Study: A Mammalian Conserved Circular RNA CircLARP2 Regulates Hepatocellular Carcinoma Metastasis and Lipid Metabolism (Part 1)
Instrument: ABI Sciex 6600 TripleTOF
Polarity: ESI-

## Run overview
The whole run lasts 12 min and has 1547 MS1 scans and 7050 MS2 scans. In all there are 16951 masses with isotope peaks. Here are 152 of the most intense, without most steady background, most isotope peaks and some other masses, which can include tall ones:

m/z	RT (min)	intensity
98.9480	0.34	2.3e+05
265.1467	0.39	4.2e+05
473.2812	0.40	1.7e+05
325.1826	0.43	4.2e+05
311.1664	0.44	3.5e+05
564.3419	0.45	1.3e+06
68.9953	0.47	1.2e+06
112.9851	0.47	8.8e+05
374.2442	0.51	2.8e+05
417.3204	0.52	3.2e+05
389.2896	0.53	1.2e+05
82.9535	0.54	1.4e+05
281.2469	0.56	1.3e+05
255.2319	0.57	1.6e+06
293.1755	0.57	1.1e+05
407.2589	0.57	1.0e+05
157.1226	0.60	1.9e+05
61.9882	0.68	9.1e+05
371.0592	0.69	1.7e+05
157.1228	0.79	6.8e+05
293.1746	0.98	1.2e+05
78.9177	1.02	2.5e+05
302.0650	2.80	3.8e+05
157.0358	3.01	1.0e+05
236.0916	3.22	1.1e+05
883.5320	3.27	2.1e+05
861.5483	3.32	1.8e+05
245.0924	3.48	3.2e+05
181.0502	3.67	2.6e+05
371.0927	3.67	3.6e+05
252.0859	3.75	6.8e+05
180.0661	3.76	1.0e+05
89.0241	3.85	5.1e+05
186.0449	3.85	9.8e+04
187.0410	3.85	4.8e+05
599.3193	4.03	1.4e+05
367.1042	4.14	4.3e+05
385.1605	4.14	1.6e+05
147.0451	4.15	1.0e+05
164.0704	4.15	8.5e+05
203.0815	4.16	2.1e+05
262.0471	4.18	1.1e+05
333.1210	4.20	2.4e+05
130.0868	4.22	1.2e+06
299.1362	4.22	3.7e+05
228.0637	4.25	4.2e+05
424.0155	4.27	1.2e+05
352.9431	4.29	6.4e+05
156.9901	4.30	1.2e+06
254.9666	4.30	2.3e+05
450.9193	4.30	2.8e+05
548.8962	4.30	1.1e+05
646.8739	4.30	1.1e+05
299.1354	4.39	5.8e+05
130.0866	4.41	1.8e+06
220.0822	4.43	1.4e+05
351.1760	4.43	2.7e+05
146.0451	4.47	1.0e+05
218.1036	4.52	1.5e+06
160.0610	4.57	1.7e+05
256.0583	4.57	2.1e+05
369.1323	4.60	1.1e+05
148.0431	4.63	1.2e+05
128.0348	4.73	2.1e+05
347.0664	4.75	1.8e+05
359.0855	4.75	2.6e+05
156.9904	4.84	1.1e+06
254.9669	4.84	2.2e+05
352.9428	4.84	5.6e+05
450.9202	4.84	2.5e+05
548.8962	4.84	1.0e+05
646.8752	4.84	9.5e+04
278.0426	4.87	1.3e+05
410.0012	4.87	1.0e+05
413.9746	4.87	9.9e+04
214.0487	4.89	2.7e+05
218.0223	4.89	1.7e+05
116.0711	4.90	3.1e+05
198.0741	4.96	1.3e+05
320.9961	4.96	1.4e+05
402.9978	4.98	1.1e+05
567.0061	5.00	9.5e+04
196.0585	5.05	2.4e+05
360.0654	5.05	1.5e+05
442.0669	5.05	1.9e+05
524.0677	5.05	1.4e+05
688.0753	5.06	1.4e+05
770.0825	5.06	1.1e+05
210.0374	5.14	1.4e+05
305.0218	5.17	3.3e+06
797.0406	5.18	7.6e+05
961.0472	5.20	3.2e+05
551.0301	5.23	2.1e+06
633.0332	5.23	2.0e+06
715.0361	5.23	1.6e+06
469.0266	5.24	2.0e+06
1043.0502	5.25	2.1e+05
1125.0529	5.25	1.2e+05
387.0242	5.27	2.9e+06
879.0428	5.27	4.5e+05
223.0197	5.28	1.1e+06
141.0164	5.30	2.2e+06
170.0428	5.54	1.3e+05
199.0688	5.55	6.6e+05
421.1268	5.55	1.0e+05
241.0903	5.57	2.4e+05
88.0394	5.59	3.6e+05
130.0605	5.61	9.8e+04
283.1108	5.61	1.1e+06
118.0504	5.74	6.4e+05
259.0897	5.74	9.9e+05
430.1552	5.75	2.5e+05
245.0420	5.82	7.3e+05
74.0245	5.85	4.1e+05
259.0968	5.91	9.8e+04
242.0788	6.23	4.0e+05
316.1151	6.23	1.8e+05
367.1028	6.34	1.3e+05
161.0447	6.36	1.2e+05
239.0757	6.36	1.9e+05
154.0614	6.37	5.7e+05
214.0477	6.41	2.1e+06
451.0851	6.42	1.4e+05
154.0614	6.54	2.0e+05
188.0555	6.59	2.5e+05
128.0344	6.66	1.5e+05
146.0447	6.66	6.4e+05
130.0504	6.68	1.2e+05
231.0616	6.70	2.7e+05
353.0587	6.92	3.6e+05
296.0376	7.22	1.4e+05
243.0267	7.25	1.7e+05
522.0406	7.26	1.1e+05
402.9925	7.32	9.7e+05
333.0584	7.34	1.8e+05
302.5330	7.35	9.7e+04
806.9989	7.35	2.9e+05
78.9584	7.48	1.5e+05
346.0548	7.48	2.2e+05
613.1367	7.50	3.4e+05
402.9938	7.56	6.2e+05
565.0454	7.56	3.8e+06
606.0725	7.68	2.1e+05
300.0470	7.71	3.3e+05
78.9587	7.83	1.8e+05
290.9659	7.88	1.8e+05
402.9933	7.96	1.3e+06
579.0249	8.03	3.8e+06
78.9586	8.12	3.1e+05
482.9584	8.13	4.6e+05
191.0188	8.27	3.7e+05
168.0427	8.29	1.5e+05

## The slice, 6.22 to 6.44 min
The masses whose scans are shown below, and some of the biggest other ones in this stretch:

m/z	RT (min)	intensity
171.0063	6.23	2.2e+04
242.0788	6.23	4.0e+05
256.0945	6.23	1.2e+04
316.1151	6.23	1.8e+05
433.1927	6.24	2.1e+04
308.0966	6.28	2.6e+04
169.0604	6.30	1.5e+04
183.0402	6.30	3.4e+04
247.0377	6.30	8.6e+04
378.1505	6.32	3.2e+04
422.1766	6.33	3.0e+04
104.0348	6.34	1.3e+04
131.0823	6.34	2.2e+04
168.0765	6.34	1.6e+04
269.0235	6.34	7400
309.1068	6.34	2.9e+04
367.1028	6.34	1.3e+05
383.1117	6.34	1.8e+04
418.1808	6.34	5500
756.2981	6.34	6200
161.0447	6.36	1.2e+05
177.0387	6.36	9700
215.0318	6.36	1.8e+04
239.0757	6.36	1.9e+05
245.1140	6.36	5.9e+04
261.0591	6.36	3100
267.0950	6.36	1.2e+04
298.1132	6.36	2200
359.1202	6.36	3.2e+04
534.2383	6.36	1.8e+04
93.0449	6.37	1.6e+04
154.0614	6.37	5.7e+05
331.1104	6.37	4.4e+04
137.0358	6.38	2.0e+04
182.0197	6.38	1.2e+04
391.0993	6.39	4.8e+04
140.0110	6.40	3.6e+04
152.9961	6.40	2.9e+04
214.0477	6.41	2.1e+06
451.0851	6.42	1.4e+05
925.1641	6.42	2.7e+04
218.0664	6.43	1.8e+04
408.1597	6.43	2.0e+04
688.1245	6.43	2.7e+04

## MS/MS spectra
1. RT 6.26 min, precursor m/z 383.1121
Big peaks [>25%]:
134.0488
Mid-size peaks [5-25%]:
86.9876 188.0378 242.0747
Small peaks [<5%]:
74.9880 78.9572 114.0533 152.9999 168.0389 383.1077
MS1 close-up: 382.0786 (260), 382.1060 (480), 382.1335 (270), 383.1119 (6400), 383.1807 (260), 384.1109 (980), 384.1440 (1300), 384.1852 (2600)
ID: Likely S-adenosylhomocysteine, Nc1ncnc2c1ncn2C1OC(CSCCC(N)C(=O)O)C(O)C1O or a close isomer (C14H20N6O5S, [M-H]-). Estimated probability 0.83. Class: 5'-deoxyribonucleosides. A better scan would help confirm this.
Peaks:
- m/z 242.0747 C13H12N3S-
- m/z 188.0378 C7H10NO3S-
Candidates for C14H20N6O5S [M-H]-, with the chance of each:
- S-adenosylhomocysteine, Nc1ncnc2c1ncn2C1OC(CSCCC(N)C(=O)O)C(O)C1O 0.31
- Nc1ncnc2c1ncn2C1OC(C(S)CCC(N)C(=O)O)C(O)C1O 0.04
- none of these 0.65

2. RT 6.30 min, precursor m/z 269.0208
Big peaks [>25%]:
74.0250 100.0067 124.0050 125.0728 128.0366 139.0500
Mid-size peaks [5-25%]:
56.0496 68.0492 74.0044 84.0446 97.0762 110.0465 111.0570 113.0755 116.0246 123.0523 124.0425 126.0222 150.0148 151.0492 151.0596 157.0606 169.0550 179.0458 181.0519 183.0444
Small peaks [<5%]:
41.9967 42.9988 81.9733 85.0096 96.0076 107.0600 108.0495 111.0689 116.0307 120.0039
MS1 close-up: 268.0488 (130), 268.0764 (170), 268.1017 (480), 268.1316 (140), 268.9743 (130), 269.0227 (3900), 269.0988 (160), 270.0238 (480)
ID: C8H10N2NaO5S-; most likely C8H12N2O5S as [M+Na-2H]-. No structure assigned. Estimated probability 0.92. Class: Carboxylic acids and derivatives. This ion alone may not settle the call.
Peaks:
- m/z 179.0458 C8H7N2O3-
- m/z 151.0492 C5H8N2NaO2-
- m/z 128.0366 C5H6NO3-
- m/z 126.0222 C2H8NO3S-
- m/z 125.0728 C6H9N2O-
- m/z 111.0570 C5H7N2O-
- m/z 110.0465 C2H8NO4-
- m/z 97.0762 C5H9N2-
- m/z 85.0096 C2H6NaS-
- m/z 84.0446 C4H6NO-
- m/z 81.9733 CHNNaS-
- m/z 74.0250 C2H4NO2-
- m/z 56.0496 C3H6N-

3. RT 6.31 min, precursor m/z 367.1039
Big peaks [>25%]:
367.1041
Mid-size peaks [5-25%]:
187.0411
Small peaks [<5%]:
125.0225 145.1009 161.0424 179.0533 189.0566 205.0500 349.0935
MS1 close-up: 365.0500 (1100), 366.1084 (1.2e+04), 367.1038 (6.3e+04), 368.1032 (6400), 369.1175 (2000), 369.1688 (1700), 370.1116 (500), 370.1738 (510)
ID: Tentatively CC(=O)OC1C(O)C(CO)OC(O)C1OC(=O)C=Cc1ccc(O)cc1 or a related isomer (C17H20O9, [M-H]-). A better scan would help confirm this. Estimated probability 0.69.
Peaks:
- m/z 367.1041 C17H19O9- precursor
- m/z 349.0935 C17H17O8-
- m/z 205.0500 C11H9O4-
- m/z 189.0566 C11H9O3-
- m/z 187.0411 C11H7O3-
- m/z 145.1009 C11H13-
Candidates for C17H20O9 [M-H]-, with the chance of each:
- CC(=O)OC1C(O)C(CO)OC(O)C1OC(=O)C=Cc1ccc(O)cc1 0.32
- CC(=O)OC1C(O)OC(CO)C(OC(=O)C=Cc2ccc(O)cc2)C1O 0.04
- none of these 0.64

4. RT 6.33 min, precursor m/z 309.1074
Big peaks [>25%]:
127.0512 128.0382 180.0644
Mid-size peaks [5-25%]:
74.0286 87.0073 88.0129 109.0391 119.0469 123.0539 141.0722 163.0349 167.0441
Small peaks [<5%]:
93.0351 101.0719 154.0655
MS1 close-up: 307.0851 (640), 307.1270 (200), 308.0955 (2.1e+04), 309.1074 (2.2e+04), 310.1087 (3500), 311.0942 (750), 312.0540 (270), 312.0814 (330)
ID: Tentative: Glutamyltyrosine (C14H18N2O6, [M-H]-), NC(CCC(O)=NC(Cc1ccc(O)cc1)C(=O)O)C(=O)O, or a close isomer. Compound class: Carboxylic acids and derivatives.
Peaks:
- m/z 163.0349 C4H7N2O5-
- m/z 127.0512 C5H7N2O2-
- m/z 119.0469 C3H7N2O3-
- m/z 101.0719 C4H9N2O-
- m/z 93.0351 C6H5O-

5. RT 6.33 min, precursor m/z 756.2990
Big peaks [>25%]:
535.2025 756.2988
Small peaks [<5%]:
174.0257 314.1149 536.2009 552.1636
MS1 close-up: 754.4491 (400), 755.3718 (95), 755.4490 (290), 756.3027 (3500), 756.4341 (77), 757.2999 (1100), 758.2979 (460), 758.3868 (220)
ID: Formula candidates: C42H46NO12-, score 0.16. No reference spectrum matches.

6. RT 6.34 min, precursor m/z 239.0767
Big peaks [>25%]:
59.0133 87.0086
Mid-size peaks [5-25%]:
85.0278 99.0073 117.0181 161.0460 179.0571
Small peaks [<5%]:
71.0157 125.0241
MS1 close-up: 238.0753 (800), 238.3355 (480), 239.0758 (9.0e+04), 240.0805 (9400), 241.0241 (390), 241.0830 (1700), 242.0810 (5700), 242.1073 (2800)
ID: Likely myo-Inositol, OC1C(O)C(O)C(O)C(O)C1O or a close isomer (C6H12O6, [M+CH3COO]-). Estimated probability 0.71. Class: Organooxygen compounds.
Peaks:
- m/z 179.0571 C6H11O6-
- m/z 161.0460 C6H9O5-
- m/z 125.0241 C6H5O3-
- m/z 117.0181 C4H5O4-
- m/z 99.0073 C4H3O3-
- m/z 87.0086 C3H3O3-
- m/z 59.0133 C2H3O2-

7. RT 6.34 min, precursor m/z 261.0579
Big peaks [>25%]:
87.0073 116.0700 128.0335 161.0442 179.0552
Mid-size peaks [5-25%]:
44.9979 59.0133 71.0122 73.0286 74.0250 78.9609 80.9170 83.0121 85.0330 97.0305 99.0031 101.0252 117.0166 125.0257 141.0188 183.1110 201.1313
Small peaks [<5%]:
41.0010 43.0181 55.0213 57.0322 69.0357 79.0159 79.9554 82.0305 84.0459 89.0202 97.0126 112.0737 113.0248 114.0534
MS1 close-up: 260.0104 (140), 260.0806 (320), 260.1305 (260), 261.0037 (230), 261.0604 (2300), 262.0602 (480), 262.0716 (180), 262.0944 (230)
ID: Appears at about the same time as scan 6, and the two masses fit one molecule, C6H12O6, as [M+CH3COO]- there and [M-H+CH3COONa]- here. The ion is then C8H14NaO8-.
Peaks:
- m/z 179.0552 C6H11O6-
- m/z 141.0188 C6H5O4-
- m/z 125.0257 C6H5O3-
- m/z 117.0166 C2H6NaO4-
- m/z 113.0248 C5H5O3-
- m/z 101.0252 C4H5O3-
- m/z 97.0305 C5H5O2-
- m/z 83.0121 C2H4NaO2-
- m/z 79.0159 C3H4NaO-
- m/z 73.0286 C3H5O2-
- m/z 71.0122 CH4NaO2-
- m/z 69.0357 C4H5O-
- m/z 59.0133 C2H3O2-
- m/z 44.9979 CHO2-
- m/z 43.0181 C2H3O-
- m/z 41.0010 H2NaO-

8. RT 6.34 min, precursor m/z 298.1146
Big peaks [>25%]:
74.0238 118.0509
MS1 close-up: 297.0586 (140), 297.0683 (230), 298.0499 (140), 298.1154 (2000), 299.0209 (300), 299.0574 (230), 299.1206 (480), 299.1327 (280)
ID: The ion is C10H20NO9-. A better scan would help confirm this. Estimated probability 0.97.
Peaks:
- m/z 118.0509 C4H8NO3-
- m/z 74.0238 C2H4NO2-
Candidates for C9H19NO7 [M+HCOO]-, with the chance of each:
- CC(O)C(N)C(=O)OCC(O)C(O)C(O)CO (in silico) 0.14
- none of these 0.86

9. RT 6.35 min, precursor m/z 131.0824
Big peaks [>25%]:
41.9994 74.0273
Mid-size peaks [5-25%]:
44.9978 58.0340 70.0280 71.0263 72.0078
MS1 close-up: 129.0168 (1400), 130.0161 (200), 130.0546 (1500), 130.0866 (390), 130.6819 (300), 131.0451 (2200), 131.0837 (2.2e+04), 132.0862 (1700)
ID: C5H11N2O2-; most likely C5H12N2O2 as [M-H]-. No structure assigned. Estimated probability 0.94.
Peaks:
- m/z 72.0078 C2H2NO2-
- m/z 71.0263 C2H3N2O-
- m/z 44.9978 CHO2-
- m/z 41.9994 CNO-
Candidates for C5H12N2O2 [M-H]-, with the chance of each:
- Ornithine, NCCCC(N)C(=O)O 0.24
- none of these 0.76

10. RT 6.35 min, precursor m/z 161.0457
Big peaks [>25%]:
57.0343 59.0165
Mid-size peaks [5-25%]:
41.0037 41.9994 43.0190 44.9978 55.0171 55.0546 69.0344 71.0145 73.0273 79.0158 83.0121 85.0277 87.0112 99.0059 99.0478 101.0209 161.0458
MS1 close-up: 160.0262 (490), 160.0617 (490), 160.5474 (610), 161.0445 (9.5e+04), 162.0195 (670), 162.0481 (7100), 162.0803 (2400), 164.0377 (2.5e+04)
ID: Elutes with scan 6, which has this ion among its fragments, so it may be a piece formed before the scan. From this scan alone: Ion formula probably C6H9O5-. May be an in-source fragment. Estimated probability 0.78.
Peaks:
- m/z 161.0458 C6H9O5- precursor
- m/z 71.0145 C3H3O2-
- m/z 69.0344 C4H5O-
- m/z 57.0343 C3H5O-
- m/z 55.0546 C4H7-
- m/z 44.9978 CHO2-
- m/z 43.0190 C2H3O-
- m/z 41.0037 C2HO-

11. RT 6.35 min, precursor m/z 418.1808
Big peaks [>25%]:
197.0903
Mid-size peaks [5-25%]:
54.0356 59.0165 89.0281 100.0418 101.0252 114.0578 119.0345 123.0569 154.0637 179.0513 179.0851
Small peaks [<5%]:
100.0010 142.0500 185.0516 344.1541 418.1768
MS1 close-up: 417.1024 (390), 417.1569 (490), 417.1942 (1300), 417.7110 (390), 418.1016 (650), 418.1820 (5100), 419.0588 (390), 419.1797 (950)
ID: C17H28N3O9-; most likely C17H29N3O9 as [M-H]-. No structure assigned. Estimated probability 0.78.
Peaks:
- m/z 179.0851 C14H11-
- m/z 179.0513 C13H7O-
- m/z 142.0500 C6H8NO3-
- m/z 123.0569 C6H7N2O-
- m/z 119.0345 C4H7O4-
- m/z 101.0252 C4H5O3-
- m/z 100.0418 C4H6NO2-
- m/z 54.0356 C3H4N-
Candidates for C17H29N3O9 [M-H]-, with the chance of each:
- CC(=O)NC1C(OC(C)C(N)C(=O)N2CCCC2C(=O)O)OC(CO)C(O)C1O (in silico) 0.11
- CC(=O)NC1C(OC(C)C(NC(=O)C2CCCN2)C(=O)O)OC(CO)C(O)C1O (in silico) 0.07
- none of these 0.82

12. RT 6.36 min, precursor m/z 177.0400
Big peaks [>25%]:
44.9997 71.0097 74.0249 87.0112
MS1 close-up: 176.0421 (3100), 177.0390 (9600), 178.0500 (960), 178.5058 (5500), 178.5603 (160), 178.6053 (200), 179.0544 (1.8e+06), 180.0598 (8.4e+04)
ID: Ion formula probably C6H9O6-. Some main peaks are unassigned, so the spectrum may be mixed.

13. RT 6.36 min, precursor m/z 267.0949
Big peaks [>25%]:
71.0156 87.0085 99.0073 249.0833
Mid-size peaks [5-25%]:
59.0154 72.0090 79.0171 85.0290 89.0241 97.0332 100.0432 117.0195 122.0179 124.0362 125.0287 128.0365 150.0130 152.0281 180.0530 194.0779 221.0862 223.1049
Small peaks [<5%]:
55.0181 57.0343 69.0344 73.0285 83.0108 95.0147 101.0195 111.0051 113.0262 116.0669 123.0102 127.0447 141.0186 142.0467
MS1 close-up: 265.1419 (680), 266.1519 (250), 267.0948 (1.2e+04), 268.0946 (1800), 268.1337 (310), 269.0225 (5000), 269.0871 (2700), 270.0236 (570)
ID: C10H16N2NaO5-; most likely C10H18N2O5 as [M+Na-2H]-. No structure assigned. Estimated probability 0.92. Class: Carboxylic acids and derivatives. This ion alone may not settle the call.
Peaks:
- m/z 249.0833 C10H14N2NaO4-
- m/z 223.1049 C9H16N2NaO3-
- m/z 141.0186 C6H5O4-
- m/z 128.0365 C5H6NO3-
- m/z 117.0195 C4H5O4-
- m/z 111.0051 C3H4NaO3-
- m/z 95.0147 C5H3O2-
- m/z 89.0241 C3H5O3-
- m/z 87.0085 C3H3O3-
- m/z 85.0290 C4H5O2-
- m/z 83.0108 C2H4NaO2-
- m/z 79.0171 C3H4NaO-
- m/z 73.0285 C3H5O2-
- m/z 72.0090 C2H2NO2-
- m/z 69.0344 C4H5O-
- m/z 57.0343 C3H5O-
- m/z 55.0181 C3H3O-

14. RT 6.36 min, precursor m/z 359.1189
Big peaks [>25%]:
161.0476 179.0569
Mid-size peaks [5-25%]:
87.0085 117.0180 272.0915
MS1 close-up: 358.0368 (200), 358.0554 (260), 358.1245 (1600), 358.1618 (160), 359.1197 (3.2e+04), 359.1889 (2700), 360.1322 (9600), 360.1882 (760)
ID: The ion is C12H23O12-. Estimated probability 0.99. Class: Organooxygen compounds.
Peaks:
- m/z 179.0569 C6H11O6-
- m/z 117.0180 C4H5O4-
- m/z 87.0085 C3H3O3-

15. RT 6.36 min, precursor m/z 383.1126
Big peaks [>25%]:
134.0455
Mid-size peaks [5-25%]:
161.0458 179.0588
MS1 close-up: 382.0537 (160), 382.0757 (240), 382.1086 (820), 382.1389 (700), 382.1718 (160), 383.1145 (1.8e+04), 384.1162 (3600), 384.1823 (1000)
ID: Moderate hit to S-adenosylhomocysteine, n1cnc(N)c2ncn(C3OC(CSCCC(N)C(=O)O)C(O)C3O)c12; C14H20N6O5S as [M-H]-. The formula is firmer than the structure. (5-deoxyribonucleosides).
Peaks:
- m/z 134.0455 C4H8NO4-

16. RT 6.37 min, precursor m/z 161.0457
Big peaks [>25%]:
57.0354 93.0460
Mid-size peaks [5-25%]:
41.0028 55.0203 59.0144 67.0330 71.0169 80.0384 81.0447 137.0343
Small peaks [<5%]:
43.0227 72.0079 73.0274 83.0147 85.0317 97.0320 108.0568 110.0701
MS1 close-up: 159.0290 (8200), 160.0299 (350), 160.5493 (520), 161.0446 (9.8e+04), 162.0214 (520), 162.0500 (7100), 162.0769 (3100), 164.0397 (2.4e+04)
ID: Comes out with scan 6, whose fragments include this mass, so it may be a piece formed before the scan. Without that clue: The ion is C6H9O5-. A better scan would help confirm this. Some main peaks are unassigned, so the spectrum may be mixed.

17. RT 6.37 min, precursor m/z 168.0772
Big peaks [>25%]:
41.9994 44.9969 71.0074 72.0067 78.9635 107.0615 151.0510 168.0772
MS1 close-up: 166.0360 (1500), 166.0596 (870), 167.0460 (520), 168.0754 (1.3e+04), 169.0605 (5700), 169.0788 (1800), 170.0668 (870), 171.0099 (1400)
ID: [M-H]- of C7H11N3O2; best candidate, uncertain: 1-Methyl-L-histidine, Cn1cnc(CC(N)C(=O)O)c1. Estimated probability 0.52. Class: Carboxylic acids and derivatives.
Peaks:
- m/z 168.0772 C7H10N3O2- precursor
- m/z 151.0510 C7H7N2O2-
- m/z 107.0615 C6H7N2-
- m/z 44.9969 CHO2-
- m/z 41.9994 CNO-
Candidates for C7H11N3O2 [M-H]-, with the chance of each:
- 1-Methyl-L-histidine, Cn1cnc(CC(N)C(=O)O)c1 0.52
- 3-methylhistidine, Cn1cncc1CC(N)C(=O)O 0.21
- 2-amino-3-(4-methylimidazol-4-yl)propanoic acid, CC1(CC(N)C(=O)O)C=NC=N1 0.05
- 2-amino-3-(1,2-dihydropyrazin-6-yl)propanoic acid, NC(CC1=CN=CCN1)C(=O)O 0.03
- none of these 0.19

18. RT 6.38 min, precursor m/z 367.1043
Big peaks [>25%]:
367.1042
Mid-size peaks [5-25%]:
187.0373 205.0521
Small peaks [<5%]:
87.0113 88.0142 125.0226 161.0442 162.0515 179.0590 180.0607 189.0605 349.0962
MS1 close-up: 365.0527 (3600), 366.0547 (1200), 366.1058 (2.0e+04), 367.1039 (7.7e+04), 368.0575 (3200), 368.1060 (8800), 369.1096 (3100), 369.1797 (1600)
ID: Neutral losses: H2O to 349.0962, C6H10O5 to 205.0521. No confident formula. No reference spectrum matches.

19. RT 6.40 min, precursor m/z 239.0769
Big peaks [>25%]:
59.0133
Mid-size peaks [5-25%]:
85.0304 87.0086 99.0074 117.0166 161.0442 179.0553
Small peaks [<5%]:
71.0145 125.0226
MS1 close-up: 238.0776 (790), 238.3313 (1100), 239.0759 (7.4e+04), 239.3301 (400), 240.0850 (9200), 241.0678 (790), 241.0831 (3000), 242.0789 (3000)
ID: Likely myo-Inositol, OC1C(O)C(O)C(O)C(O)C1O or a close isomer (C6H12O6, [M+CH3COO]-). Estimated probability 0.71. Class: Organooxygen compounds.
Peaks:
- m/z 179.0553 C6H11O6-
- m/z 161.0442 C6H9O5-
- m/z 99.0074 C4H3O3-
- m/z 87.0086 C3H3O3-
- m/z 85.0304 C4H5O2-
- m/z 71.0145 C3H3O2-
- m/z 59.0133 C2H3O2-

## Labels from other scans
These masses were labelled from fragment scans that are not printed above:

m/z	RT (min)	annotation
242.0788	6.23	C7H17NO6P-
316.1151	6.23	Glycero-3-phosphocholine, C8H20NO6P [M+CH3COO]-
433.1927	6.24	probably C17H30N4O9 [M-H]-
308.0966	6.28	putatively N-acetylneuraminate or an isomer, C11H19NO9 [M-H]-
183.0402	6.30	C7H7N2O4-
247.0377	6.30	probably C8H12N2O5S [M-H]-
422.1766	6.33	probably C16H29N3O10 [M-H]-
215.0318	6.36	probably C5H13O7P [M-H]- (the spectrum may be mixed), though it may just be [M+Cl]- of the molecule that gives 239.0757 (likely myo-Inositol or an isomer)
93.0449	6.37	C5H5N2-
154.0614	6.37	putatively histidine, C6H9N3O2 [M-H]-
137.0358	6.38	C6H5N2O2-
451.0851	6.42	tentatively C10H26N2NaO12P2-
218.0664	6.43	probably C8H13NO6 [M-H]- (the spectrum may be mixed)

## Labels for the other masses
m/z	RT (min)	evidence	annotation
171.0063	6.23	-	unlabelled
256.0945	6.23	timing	probably [M-H]- of the molecule that gives 316.1151 (Glycero-3-phosphocholine)
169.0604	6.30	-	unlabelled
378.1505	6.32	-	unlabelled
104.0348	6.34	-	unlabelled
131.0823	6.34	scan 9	probably C5H12N2O2 [M-H]-
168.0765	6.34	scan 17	tentatively 1-Methyl-L-histidine, C7H11N3O2 [M-H]-
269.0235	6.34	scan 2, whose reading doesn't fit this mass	unlabelled
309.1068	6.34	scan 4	tentatively Glutamyltyrosine or an isomer, C14H18N2O6 [M-H]-
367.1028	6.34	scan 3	tentatively CC(=O)OC1C(O)C(CO)OC(O)C1OC(=O)C=Cc1ccc(O)cc1 or an isomer, C17H20O9 [M-H]-
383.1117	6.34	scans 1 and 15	likely S-adenosylhomocysteine or an isomer, C14H20N6O5S [M-H]-
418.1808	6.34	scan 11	probably C17H29N3O9 [M-H]-
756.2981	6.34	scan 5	unlabelled
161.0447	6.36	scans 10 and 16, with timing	C6H9O5-, probably an in-source fragment of the molecule that gives 239.0757 (likely myo-Inositol or an isomer)
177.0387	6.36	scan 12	tentatively C6H9O6- (the spectrum may be mixed)
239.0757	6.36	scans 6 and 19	likely myo-Inositol or an isomer, C6H12O6 [M+CH3COO]-
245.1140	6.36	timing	probably [M-H]- of the molecule that gives 267.0950 (C10H18N2O5)
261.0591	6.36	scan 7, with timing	probably [M-H+CH3COONa]- of the molecule that gives 239.0757 (likely myo-Inositol or an isomer)
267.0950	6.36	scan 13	probably C10H18N2O5 [M+Na-2H]-
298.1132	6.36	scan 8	probably C10H20NO9-
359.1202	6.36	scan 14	C12H23O12-
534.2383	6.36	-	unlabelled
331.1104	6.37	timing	probably [2M+Na-2H]- of the molecule that gives 154.0614 (putatively histidine)
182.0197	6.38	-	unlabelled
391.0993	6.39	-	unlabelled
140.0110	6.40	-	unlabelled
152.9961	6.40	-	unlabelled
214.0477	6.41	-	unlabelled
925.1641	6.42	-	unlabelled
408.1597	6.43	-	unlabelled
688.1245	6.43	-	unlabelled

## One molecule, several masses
- At 6.23 min, 2 masses probably come from one molecule, Glycero-3-phosphocholine (C8H20NO6P): 316.1151 [M+CH3COO]- and 256.0945 [M-H]-.
- At 6.36 min, 3 masses probably come from one molecule, likely myo-Inositol or an isomer (C6H12O6): 239.0757 [M+CH3COO]-, 261.0591 [M-H+CH3COONa]- and 161.0447 fragment.
- At 6.36 min, 2 masses probably come from one molecule, C10H18N2O5: 267.0950 [M+Na-2H]- and 245.1140 [M-H]-.
- At 6.37 min, 2 masses probably come from one molecule, putatively histidine (C6H9N3O2): 154.0614 [M-H]- and 331.1104 [2M+Na-2H]-.